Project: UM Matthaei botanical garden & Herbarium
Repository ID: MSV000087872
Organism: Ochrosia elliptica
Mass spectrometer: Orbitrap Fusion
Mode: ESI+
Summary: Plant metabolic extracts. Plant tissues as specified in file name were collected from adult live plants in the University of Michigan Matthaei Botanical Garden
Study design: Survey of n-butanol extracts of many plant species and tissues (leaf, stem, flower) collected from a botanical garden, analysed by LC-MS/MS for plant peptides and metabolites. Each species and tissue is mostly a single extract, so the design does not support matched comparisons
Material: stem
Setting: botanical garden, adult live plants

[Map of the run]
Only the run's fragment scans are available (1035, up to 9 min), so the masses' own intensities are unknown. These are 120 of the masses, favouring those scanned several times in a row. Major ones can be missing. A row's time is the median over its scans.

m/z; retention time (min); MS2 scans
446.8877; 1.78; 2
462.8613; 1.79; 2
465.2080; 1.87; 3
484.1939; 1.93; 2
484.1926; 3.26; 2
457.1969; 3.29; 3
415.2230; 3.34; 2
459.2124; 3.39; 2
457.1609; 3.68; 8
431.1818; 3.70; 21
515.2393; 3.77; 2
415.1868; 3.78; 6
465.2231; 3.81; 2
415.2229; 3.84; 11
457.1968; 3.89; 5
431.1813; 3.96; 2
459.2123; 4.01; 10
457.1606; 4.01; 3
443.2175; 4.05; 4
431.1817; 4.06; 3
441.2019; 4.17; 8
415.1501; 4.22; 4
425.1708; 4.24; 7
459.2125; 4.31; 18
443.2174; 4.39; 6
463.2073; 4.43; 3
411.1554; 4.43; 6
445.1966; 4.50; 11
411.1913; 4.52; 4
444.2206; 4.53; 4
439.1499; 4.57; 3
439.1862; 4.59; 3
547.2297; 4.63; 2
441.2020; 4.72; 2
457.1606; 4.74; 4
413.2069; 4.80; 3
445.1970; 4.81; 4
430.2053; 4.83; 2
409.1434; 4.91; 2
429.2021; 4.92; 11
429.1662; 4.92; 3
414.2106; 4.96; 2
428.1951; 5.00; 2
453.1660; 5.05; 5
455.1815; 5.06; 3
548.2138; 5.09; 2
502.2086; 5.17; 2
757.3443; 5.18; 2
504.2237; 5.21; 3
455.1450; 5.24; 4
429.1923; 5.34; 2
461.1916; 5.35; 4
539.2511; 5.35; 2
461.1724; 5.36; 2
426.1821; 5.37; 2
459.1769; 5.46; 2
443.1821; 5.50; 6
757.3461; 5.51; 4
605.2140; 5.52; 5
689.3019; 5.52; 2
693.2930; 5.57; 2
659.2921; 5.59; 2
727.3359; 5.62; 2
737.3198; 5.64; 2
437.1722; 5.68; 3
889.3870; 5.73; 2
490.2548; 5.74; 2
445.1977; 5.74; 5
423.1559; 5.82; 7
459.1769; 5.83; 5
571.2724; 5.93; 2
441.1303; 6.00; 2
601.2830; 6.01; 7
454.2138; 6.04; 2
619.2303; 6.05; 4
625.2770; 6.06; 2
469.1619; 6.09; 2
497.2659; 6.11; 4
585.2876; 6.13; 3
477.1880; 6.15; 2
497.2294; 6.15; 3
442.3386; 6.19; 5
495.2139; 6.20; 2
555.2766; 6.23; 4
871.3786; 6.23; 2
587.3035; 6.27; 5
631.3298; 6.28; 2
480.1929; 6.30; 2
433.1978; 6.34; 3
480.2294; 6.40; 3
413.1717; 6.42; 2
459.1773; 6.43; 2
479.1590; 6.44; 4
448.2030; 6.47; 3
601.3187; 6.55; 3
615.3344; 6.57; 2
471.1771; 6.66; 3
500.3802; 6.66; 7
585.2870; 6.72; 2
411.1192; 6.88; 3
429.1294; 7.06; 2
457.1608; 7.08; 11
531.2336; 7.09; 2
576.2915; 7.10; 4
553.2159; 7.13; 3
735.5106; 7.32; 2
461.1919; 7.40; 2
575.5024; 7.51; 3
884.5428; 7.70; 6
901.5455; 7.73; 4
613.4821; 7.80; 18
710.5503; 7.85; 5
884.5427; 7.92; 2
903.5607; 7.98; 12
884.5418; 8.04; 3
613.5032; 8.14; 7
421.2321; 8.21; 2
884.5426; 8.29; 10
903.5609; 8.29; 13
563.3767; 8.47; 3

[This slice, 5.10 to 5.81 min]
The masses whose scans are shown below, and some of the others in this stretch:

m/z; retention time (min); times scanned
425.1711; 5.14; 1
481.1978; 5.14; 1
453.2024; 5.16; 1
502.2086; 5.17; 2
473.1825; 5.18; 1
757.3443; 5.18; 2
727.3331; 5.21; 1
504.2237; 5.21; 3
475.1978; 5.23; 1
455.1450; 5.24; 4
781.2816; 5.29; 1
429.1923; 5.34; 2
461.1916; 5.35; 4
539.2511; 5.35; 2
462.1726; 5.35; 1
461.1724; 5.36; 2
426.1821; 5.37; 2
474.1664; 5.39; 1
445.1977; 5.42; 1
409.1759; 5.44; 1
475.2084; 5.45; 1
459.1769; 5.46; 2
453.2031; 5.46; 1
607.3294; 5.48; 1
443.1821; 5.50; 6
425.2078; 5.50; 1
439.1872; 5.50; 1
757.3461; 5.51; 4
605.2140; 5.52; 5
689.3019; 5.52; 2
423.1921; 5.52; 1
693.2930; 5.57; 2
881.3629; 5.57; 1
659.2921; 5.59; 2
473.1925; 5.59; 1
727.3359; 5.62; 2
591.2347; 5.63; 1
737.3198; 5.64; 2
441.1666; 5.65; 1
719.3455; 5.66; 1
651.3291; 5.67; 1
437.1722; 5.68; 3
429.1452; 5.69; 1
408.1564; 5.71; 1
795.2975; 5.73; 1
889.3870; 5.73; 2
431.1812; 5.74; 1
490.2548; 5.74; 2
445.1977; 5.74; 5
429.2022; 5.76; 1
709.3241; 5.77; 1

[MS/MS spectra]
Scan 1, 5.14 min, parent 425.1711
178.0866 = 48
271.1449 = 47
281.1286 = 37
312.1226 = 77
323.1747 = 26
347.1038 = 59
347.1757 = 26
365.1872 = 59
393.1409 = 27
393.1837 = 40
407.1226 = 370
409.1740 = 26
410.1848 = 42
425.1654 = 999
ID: Best ion formula, uncertain: C23H25N2O6+. This scan alone may not settle the call.

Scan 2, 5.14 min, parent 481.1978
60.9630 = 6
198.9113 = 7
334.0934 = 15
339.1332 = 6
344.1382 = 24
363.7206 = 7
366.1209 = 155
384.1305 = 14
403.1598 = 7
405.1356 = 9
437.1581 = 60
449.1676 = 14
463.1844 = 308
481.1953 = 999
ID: Tentative formulas, best first: C26H29N2O7+, score 0.65. The first would be C26H28N2O7 as [M+H]+. Assuming C26H29N2O7+: peaks explained: 463.1844 C26H27N2O6+, 437.1581 C25H25O7+, 334.0934 C16H16NO7+.

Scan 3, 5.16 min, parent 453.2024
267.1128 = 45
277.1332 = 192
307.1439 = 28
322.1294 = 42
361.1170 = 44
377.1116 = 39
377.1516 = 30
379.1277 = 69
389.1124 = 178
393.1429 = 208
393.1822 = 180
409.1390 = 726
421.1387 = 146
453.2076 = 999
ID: Tentative formulas, best first: C25H29N2O6+, score 0.47. Mass differences fit C2H4O2 to 393.1822.

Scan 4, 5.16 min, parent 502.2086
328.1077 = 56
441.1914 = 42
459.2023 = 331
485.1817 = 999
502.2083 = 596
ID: Tentatively CC(C)(C(=O)NC(N)=O)C1c2ccccc2Oc2nc(-c3ccc(C(=O)N4CCOCC4)nc3)ccc21 or a related isomer (C27H27N5O5, [M+H]+). Confidence 0.50.
Peak assignments: 502.2083 = C27H28N5O5+ precursor | 485.1817 = C27H25N4O5+ (NH3 lost) | 459.2023 = C26H27N4O4+ (HNCO lost) | 441.1914 = C26H25N4O3+ (CH3NO2 lost) | 328.1077 = C20H14N3O2+
Structure candidates for C27H27N5O5 [M+H]+, most likely first: CC(C)(C(=O)NC(N)=O)C1c2ccccc2Oc2nc(-c3ccc(C(=O)N4CCOCC4)nc3)ccc21: 0.39 | none of these: 0.61

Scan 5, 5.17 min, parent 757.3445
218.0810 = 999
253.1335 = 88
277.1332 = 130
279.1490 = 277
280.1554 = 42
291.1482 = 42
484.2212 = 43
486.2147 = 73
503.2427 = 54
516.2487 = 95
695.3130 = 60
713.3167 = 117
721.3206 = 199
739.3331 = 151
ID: Tentative formulas, best first: C39H48F3N4O8+, score 0.81; C41H49N4O10+, score 0.19. The first would be C39H47F3N4O8 as [M+H]+. Assuming C39H48F3N4O8+: assigned ions: 739.3331 C39H46F3N4O7+, 721.3206 C39H44F3N4O6+, 713.3167 C37H44F3N4O7+, 695.3130 C38H45F2N2O8+, 279.1490 C18H19N2O+, 253.1335 C16H17N2O+, 218.0810 C12H12NO3+. Mass differences fit H2O to 739.3331.

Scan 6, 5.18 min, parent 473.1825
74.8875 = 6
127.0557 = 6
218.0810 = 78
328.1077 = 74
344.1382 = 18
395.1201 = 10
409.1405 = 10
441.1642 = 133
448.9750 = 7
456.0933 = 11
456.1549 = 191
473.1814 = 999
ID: Best ion formula, uncertain: C26H25N4O5+. Confidence 0.78.
Peak assignments: 473.1814 = C26H25N4O5+ precursor | 456.1549 = C26H22N3O5+ (NH3 lost) | 344.1382 = C21H18N3O2+ | 328.1077 = C20H14N3O2+ | 218.0810 = C12H12NO3+

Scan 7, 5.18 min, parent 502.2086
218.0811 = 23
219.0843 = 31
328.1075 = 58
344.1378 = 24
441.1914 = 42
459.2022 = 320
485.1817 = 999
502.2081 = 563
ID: Tentatively CC(C)(C(=O)NC(N)=O)C1c2ccccc2Oc2nc(-c3ccc(C(=O)N4CCOCC4)nc3)ccc21 or a related isomer (C27H27N5O5, [M+H]+). Confidence 0.50.
Peak assignments: 502.2081 = C27H28N5O5+ precursor | 485.1817 = C27H25N4O5+ (NH3 lost) | 459.2022 = C26H27N4O4+ (HNCO lost) | 441.1914 = C26H25N4O3+ (CH3NO2 lost) | 328.1075 = C20H14N3O2+
Structure candidates for C27H27N5O5 [M+H]+, most likely first: CC(C)(C(=O)NC(N)=O)C1c2ccccc2Oc2nc(-c3ccc(C(=O)N4CCOCC4)nc3)ccc21: 0.39 | none of these: 0.61

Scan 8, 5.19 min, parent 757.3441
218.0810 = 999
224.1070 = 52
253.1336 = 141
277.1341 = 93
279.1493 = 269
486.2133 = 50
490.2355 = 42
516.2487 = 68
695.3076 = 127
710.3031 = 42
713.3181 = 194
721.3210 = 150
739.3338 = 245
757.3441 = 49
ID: Tentative formulas, best first: C41H49N4O10+, score 0.21. Mass differences fit H2O to 739.3338, 2 H2O to 721.3210.

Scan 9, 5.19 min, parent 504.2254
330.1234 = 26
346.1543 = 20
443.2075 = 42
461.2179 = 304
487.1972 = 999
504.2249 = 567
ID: No annotation.

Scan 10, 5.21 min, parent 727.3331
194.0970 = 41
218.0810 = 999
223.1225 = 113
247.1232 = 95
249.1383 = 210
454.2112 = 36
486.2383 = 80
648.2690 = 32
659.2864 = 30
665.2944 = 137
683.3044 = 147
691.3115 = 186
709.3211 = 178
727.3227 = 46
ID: Tentative formulas, best first: C40H47N4O9+, score 0.19. Mass differences fit H2O to 709.3211, 2 H2O to 691.3115.

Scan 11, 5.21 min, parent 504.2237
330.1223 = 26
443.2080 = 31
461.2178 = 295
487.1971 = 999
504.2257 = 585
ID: Tentative formulas, best first: C26H34NO9+, score 0.68; C21H39NNaO9S+, score 0.13. The first would be C26H30O9 as [M+NH4]+. Assuming C26H34NO9+: fragment formulas: 487.1971 C26H31O9+, 461.2178 C25H33O8+. Mass differences fit NH3 to 487.1971, HNCO to 461.2178.

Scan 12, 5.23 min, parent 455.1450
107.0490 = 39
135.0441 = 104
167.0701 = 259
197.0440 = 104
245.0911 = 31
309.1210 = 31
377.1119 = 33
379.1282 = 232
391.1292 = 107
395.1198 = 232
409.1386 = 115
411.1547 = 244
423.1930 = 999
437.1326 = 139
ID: Best ion formula, uncertain: C23H23N2O8+. Confidence 0.59.
Peak assignments: 437.1326 = C23H21N2O7+ (H2O lost) | 411.1547 = C22H23N2O6+ (CO2 lost) | 409.1386 = C22H21N2O6+ (CH2O2 lost) | 391.1292 = C22H19N2O5+ (CH2O2 + H2O lost) | 379.1282 = C21H19N2O5+ (C2H4O3 lost) | 197.0440 = C9H9O5+ | 167.0701 = C9H11O3+ | 135.0441 = C8H7O2+
Structure candidates for C23H22N2O8 [M+H]+, most likely first: Paucidactine B, COC(=O)N1c2c(ccc3c2OCO3)C23C4OC(=O)C5(O)CC6(CCCN(C4=O)C62)CCC153: 0.18 | none of these: 0.82

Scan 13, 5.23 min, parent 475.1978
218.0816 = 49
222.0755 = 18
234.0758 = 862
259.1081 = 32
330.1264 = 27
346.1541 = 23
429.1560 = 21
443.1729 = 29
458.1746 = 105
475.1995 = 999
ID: Best ion formula, uncertain: C25H31O9+. This scan alone may not settle the call.

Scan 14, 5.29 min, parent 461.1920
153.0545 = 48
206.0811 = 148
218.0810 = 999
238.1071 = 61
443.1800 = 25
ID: The ion is C23H29N2O8+. This scan alone may not settle the call. Confidence 0.96.
Peak assignments: 238.1071 = C12H16NO4+ | 218.0810 = C12H12NO3+ | 206.0811 = C11H12NO3+ | 153.0545 = C8H9O3+

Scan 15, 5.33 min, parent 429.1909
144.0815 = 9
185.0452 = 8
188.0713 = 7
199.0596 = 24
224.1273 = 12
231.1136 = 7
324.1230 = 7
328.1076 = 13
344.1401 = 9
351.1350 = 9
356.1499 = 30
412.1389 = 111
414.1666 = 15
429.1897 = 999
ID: The ion is C24H29O7+. This scan alone may not settle the call.

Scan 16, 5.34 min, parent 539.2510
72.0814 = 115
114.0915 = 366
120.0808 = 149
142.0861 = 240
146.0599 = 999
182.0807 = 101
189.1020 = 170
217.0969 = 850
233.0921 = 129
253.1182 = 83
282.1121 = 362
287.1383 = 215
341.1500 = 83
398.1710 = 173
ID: Low-mass fragments fit 120.0808 C8H10N+, 114.0915 C6H12NO+, 72.0814 C4H10N+.

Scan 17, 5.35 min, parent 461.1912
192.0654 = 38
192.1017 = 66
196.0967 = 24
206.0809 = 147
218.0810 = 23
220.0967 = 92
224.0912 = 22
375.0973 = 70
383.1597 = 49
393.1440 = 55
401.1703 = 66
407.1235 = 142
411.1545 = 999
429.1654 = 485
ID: Likely formula C23H28N2O8 ([M+H]+, ion C23H29N2O8+). Confidence 0.97. Class: Indoles and derivatives.
Peak assignments: 429.1654 = C22H25N2O7+ (CH4O lost) | 411.1545 = C22H23N2O6+ | 401.1703 = C21H25N2O6+ (C2H4O2 lost) | 393.1440 = C22H21N2O5+ | 383.1597 = C21H23N2O5+ (C2H6O3 lost) | 220.0967 = C12H14NO3+ | 206.0809 = C11H12NO3+ | 192.1017 = C11H14NO2+

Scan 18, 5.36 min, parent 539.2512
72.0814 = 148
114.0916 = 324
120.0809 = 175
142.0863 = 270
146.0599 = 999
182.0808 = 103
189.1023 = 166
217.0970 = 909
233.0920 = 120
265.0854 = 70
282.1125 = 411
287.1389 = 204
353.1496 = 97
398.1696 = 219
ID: Low-mass fragments fit 120.0809 C8H10N+, 114.0916 C6H12NO+, 72.0814 C4H10N+.

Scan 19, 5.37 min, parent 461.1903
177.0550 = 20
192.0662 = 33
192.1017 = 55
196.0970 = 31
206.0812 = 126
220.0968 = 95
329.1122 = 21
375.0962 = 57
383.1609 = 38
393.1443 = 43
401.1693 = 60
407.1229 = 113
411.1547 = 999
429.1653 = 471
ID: Likely formula C23H28N2O8 ([M+H]+, ion C23H29N2O8+). Confidence 0.97. Class: Indoles and derivatives.
Peak assignments: 429.1653 = C22H25N2O7+ (CH4O lost) | 411.1547 = C22H23N2O6+ | 401.1693 = C21H25N2O6+ (C2H4O2 lost) | 393.1443 = C22H21N2O5+ | 220.0968 = C12H14NO3+ | 206.0812 = C11H12NO3+ | 192.1017 = C11H14NO2+

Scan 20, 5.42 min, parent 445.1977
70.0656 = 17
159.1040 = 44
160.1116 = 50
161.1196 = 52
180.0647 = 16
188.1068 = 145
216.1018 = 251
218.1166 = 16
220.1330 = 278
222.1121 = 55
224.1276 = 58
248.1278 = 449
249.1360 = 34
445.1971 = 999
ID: Tentative formulas, best first: C23H29N2O7+, score 0.56. The first would be C23H28N2O7 as [M+H]+. Assuming C23H29N2O7+: assigned product ions: 248.1278 C14H18NO3+, 224.1276 C12H18NO3+, 222.1121 C12H16NO3+, 220.1330 C13H18NO2+, 216.1018 C13H14NO2+, 188.1068 C12H14NO+, 160.1116 C11H14N+.

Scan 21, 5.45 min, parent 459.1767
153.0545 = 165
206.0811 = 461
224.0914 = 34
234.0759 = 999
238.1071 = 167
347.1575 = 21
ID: Tentative formulas, best first: C23H27N2O8+, score 0.76. The first would be C23H26N2O8 as [M+H]+. Assuming C23H27N2O8+: peaks explained: 238.1071 C12H16NO4+, 234.0759 C12H12NO4+, 206.0811 C11H12NO3+, 153.0545 C8H9O3+.

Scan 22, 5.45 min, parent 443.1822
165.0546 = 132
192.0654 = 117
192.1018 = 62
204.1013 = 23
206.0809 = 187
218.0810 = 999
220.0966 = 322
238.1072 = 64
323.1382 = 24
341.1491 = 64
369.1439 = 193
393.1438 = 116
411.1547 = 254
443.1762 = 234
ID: The ion is C23H27N2O7+. Confidence 0.99.
Peak assignments: 411.1547 = C22H23N2O6+ (CH4O lost) | 393.1438 = C22H21N2O5+ | 369.1439 = C20H21N2O5+ (C3H6O2 lost) | 341.1491 = C19H21N2O4+ | 238.1072 = C12H16NO4+ | 220.0966 = C12H14NO3+ | 218.0810 = C12H12NO3+ | 206.0809 = C11H12NO3+ | 192.1018 = C11H14NO2+ | 192.0654 = C10H10NO3+ | 165.0546 = C9H9O3+

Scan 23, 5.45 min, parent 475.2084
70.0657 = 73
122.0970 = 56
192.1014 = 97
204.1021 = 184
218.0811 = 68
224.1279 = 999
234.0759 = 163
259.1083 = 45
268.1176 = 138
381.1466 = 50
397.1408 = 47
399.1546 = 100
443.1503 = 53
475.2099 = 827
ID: Tentative formulas, best first: C24H31N2O8+, score 0.09. Low-mass fragments fit 122.0970 C8H12N+, 70.0657 C4H8N+.

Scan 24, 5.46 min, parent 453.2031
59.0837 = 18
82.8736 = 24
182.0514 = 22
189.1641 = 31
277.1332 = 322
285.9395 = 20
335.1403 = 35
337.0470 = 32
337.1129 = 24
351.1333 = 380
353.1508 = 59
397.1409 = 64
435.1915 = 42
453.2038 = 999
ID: Likely formula C25H28N2O6 ([M+H]+, ion C25H29N2O6+). This scan alone may not settle the call. Confidence 0.70.
Peak assignments: 453.2038 = C25H29N2O6+ precursor | 435.1915 = C25H27N2O5+ (H2O lost) | 397.1409 = C21H21N2O6+ (C4H8 lost) | 353.1508 = C20H21N2O4+ | 351.1333 = C20H19N2O4+ | 335.1403 = C20H19N2O3+ | 277.1332 = C18H17N2O+ | 189.1641 = C14H21+

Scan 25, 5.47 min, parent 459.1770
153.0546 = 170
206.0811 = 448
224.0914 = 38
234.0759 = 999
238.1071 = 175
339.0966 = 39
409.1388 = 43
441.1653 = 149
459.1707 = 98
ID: Tentative formulas, best first: C23H27N2O8+, score 0.65. The first would be C23H26N2O8 as [M+H]+. Assuming C23H27N2O8+: assigned ions: 441.1653 C23H25N2O7+, 409.1388 C22H21N2O6+, 238.1071 C12H16NO4+, 234.0759 C12H12NO4+, 206.0811 C11H12NO3+, 153.0546 C8H9O3+. Mass differences fit H2O to 441.1653.

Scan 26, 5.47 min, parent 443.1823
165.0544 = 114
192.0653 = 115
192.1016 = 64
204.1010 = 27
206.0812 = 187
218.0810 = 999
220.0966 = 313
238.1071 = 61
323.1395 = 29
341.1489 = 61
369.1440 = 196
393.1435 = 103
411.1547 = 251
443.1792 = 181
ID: The ion is C23H27N2O7+. Confidence 0.99.
Peak assignments: 443.1792 = C23H27N2O7+ precursor | 411.1547 = C22H23N2O6+ (CH4O lost) | 393.1435 = C22H21N2O5+ | 369.1440 = C20H21N2O5+ (C3H6O2 lost) | 341.1489 = C19H21N2O4+ | 238.1071 = C12H16NO4+ | 220.0966 = C12H14NO3+ | 218.0810 = C12H12NO3+ | 206.0812 = C11H12NO3+ | 192.1016 = C11H14NO2+ | 192.0653 = C10H10NO3+ | 165.0544 = C9H9O3+

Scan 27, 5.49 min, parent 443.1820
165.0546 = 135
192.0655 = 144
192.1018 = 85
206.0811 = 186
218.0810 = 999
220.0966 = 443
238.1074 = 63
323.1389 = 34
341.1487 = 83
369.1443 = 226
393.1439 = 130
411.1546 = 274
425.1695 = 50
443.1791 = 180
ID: The ion is C23H27N2O7+. Confidence 0.99. Class: Indoles and derivatives.
Peak assignments: 443.1791 = C23H27N2O7+ precursor | 425.1695 = C23H25N2O6+ (H2O lost) | 411.1546 = C22H23N2O6+ (CH4O lost) | 393.1439 = C22H21N2O5+ | 369.1443 = C20H21N2O5+ (C3H6O2 lost) | 341.1487 = C19H21N2O4+ | 238.1074 = C12H16NO4+ | 220.0966 = C12H14NO3+ | 218.0810 = C12H12NO3+ | 206.0811 = C11H12NO3+ | 192.1018 = C11H14NO2+ | 192.0655 = C10H10NO3+ | 165.0546 = C9H9O3+

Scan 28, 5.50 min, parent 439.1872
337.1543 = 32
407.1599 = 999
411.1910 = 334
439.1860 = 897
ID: Tentative formulas, best first: C24H27N2O6+, score 0.49. Mass differences fit CH4O to 407.1599.

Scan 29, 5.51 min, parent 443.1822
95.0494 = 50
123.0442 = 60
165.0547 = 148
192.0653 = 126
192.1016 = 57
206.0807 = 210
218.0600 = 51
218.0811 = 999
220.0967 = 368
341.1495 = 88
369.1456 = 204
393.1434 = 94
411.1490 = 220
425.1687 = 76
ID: The ion is C23H27N2O7+. Confidence 0.99.
Peak assignments: 393.1434 = C22H21N2O5+ | 369.1456 = C20H21N2O5+ (C3H6O2 lost) | 341.1495 = C19H21N2O4+ | 220.0967 = C12H14NO3+ | 218.0811 = C12H12NO3+ | 218.0600 = C15H8NO+ | 206.0807 = C11H12NO3+ | 192.1016 = C11H14NO2+ | 192.0653 = C10H10NO3+ | 165.0547 = C9H9O3+ | 123.0442 = C7H7O2+ | 95.0494 = C6H7O+

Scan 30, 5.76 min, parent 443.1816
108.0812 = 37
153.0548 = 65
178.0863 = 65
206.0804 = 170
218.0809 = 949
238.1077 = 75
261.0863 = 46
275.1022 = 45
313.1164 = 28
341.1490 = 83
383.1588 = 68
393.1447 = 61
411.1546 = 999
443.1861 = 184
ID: Likely formula C23H26N2O7 ([M+H]+, ion C23H27N2O7+). Confidence 0.85.
Peak assignments: 443.1861 = C23H27N2O7+ precursor | 411.1546 = C22H23N2O6+ (CH4O lost) | 393.1447 = C22H21N2O5+ | 383.1588 = C21H23N2O5+ (C2H4O2 lost) | 341.1490 = C19H21N2O4+ | 275.1022 = C14H15N2O4+ | 261.0863 = C13H13N2O4+ | 238.1077 = C12H16NO4+ | 218.0809 = C12H12NO3+ | 206.0804 = C11H12NO3+ | 178.0863 = C10H12NO2+ | 153.0548 = C8H9O3+

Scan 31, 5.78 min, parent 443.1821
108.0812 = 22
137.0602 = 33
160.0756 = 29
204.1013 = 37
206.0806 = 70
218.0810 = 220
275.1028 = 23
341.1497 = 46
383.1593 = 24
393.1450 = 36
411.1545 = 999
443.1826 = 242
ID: Likely formula C23H26N2O7 ([M+H]+, ion C23H27N2O7+). Confidence 0.86.
Peak assignments: 443.1826 = C23H27N2O7+ precursor | 411.1545 = C22H23N2O6+ (CH4O lost) | 341.1497 = C19H21N2O4+ | 218.0810 = C12H12NO3+ | 206.0806 = C11H12NO3+

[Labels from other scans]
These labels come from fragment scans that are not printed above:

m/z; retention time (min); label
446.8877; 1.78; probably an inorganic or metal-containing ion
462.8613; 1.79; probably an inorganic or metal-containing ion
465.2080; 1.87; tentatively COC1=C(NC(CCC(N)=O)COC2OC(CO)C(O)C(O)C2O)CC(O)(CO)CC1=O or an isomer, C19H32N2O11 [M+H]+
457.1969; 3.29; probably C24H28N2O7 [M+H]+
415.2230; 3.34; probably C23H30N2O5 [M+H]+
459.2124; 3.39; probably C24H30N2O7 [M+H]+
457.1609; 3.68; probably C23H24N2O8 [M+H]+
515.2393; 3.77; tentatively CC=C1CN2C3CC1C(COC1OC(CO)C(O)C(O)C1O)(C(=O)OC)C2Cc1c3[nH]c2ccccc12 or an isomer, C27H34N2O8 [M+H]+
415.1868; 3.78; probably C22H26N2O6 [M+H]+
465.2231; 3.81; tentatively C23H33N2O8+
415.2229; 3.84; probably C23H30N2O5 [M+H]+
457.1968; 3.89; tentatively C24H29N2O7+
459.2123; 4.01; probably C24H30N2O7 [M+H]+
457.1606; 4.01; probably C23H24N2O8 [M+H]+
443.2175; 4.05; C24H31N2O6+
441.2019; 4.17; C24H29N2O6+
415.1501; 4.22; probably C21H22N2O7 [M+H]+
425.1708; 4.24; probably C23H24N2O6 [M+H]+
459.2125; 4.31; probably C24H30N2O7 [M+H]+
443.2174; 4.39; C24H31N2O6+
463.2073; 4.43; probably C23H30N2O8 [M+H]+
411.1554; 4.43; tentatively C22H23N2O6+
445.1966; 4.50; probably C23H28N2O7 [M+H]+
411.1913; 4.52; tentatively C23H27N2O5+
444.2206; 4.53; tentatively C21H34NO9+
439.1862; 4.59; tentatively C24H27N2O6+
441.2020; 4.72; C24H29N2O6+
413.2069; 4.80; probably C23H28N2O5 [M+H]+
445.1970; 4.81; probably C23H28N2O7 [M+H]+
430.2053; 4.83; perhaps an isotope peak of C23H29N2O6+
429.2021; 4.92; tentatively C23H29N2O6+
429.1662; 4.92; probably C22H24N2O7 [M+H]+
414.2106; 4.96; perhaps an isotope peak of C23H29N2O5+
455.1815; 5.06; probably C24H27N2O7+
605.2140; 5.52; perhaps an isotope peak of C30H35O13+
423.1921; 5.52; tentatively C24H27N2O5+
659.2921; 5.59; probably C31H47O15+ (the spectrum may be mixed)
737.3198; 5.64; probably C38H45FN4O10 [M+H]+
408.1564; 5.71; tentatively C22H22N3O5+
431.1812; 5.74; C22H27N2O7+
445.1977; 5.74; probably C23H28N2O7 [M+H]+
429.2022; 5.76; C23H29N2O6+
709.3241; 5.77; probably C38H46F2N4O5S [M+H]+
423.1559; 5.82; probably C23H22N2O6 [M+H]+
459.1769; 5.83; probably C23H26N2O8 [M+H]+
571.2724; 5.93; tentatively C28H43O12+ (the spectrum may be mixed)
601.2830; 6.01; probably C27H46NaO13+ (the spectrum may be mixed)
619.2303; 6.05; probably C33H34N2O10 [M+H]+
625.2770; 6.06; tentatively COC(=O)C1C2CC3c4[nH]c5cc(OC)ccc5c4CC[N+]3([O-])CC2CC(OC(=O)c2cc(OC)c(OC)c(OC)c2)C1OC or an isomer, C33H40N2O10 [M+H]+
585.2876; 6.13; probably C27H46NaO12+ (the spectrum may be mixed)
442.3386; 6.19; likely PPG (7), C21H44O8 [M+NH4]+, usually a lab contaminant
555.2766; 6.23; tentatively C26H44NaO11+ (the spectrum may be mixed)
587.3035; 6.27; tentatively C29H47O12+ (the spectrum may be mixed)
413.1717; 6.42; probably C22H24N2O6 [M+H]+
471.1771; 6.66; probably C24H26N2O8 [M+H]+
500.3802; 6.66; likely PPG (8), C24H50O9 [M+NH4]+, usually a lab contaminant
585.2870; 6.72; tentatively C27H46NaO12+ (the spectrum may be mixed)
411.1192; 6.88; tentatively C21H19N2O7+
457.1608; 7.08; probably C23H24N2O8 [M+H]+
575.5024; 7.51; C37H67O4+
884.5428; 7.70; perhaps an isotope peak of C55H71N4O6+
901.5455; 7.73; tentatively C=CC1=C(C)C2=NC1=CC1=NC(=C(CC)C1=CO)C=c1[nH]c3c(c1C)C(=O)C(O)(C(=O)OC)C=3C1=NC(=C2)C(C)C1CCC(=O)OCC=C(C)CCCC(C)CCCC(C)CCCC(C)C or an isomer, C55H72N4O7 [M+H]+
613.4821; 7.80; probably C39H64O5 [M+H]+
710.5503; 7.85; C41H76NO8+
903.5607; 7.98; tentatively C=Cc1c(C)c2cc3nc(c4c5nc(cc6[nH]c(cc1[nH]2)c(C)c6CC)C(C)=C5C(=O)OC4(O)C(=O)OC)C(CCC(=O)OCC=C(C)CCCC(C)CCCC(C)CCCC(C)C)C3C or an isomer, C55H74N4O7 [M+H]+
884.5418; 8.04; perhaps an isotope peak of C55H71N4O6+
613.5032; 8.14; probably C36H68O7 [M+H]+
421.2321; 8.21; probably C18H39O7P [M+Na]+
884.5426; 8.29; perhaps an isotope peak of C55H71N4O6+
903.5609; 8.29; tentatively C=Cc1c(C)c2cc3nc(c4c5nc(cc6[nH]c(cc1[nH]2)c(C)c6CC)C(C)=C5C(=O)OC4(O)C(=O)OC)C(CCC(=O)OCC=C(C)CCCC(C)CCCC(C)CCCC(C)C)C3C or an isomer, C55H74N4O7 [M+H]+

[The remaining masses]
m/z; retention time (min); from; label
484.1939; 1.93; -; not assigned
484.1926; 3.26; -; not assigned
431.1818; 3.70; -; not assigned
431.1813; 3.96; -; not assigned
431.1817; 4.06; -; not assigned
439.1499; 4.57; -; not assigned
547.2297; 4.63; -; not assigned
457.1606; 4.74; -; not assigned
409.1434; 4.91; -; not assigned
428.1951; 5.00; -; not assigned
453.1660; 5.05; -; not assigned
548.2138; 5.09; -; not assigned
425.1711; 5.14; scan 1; tentatively C23H25N2O6+
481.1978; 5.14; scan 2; not assigned
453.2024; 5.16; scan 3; not assigned
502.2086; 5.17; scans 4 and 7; tentatively CC(C)(C(=O)NC(N)=O)C1c2ccccc2Oc2nc(-c3ccc(C(=O)N4CCOCC4)nc3)ccc21 or an isomer, C27H27N5O5 [M+H]+
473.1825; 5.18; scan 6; tentatively C26H25N4O5+
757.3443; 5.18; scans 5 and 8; not assigned
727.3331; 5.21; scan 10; not assigned
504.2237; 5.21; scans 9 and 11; not assigned
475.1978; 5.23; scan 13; tentatively C25H31O9+
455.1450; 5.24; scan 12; tentatively C23H23N2O8+
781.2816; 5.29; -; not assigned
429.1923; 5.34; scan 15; probably C24H29O7+
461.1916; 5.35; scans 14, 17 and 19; probably C23H28N2O8 [M+H]+
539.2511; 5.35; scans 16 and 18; not assigned
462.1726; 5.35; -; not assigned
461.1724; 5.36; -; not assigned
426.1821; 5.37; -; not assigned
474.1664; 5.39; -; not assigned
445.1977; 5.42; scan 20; not assigned
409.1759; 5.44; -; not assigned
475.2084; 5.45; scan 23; not assigned
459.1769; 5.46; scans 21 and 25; not assigned
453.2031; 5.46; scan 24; probably C25H28N2O6 [M+H]+
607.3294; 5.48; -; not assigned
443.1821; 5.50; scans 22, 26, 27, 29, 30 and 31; probably C23H26N2O7 [M+H]+
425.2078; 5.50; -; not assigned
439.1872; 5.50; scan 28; not assigned
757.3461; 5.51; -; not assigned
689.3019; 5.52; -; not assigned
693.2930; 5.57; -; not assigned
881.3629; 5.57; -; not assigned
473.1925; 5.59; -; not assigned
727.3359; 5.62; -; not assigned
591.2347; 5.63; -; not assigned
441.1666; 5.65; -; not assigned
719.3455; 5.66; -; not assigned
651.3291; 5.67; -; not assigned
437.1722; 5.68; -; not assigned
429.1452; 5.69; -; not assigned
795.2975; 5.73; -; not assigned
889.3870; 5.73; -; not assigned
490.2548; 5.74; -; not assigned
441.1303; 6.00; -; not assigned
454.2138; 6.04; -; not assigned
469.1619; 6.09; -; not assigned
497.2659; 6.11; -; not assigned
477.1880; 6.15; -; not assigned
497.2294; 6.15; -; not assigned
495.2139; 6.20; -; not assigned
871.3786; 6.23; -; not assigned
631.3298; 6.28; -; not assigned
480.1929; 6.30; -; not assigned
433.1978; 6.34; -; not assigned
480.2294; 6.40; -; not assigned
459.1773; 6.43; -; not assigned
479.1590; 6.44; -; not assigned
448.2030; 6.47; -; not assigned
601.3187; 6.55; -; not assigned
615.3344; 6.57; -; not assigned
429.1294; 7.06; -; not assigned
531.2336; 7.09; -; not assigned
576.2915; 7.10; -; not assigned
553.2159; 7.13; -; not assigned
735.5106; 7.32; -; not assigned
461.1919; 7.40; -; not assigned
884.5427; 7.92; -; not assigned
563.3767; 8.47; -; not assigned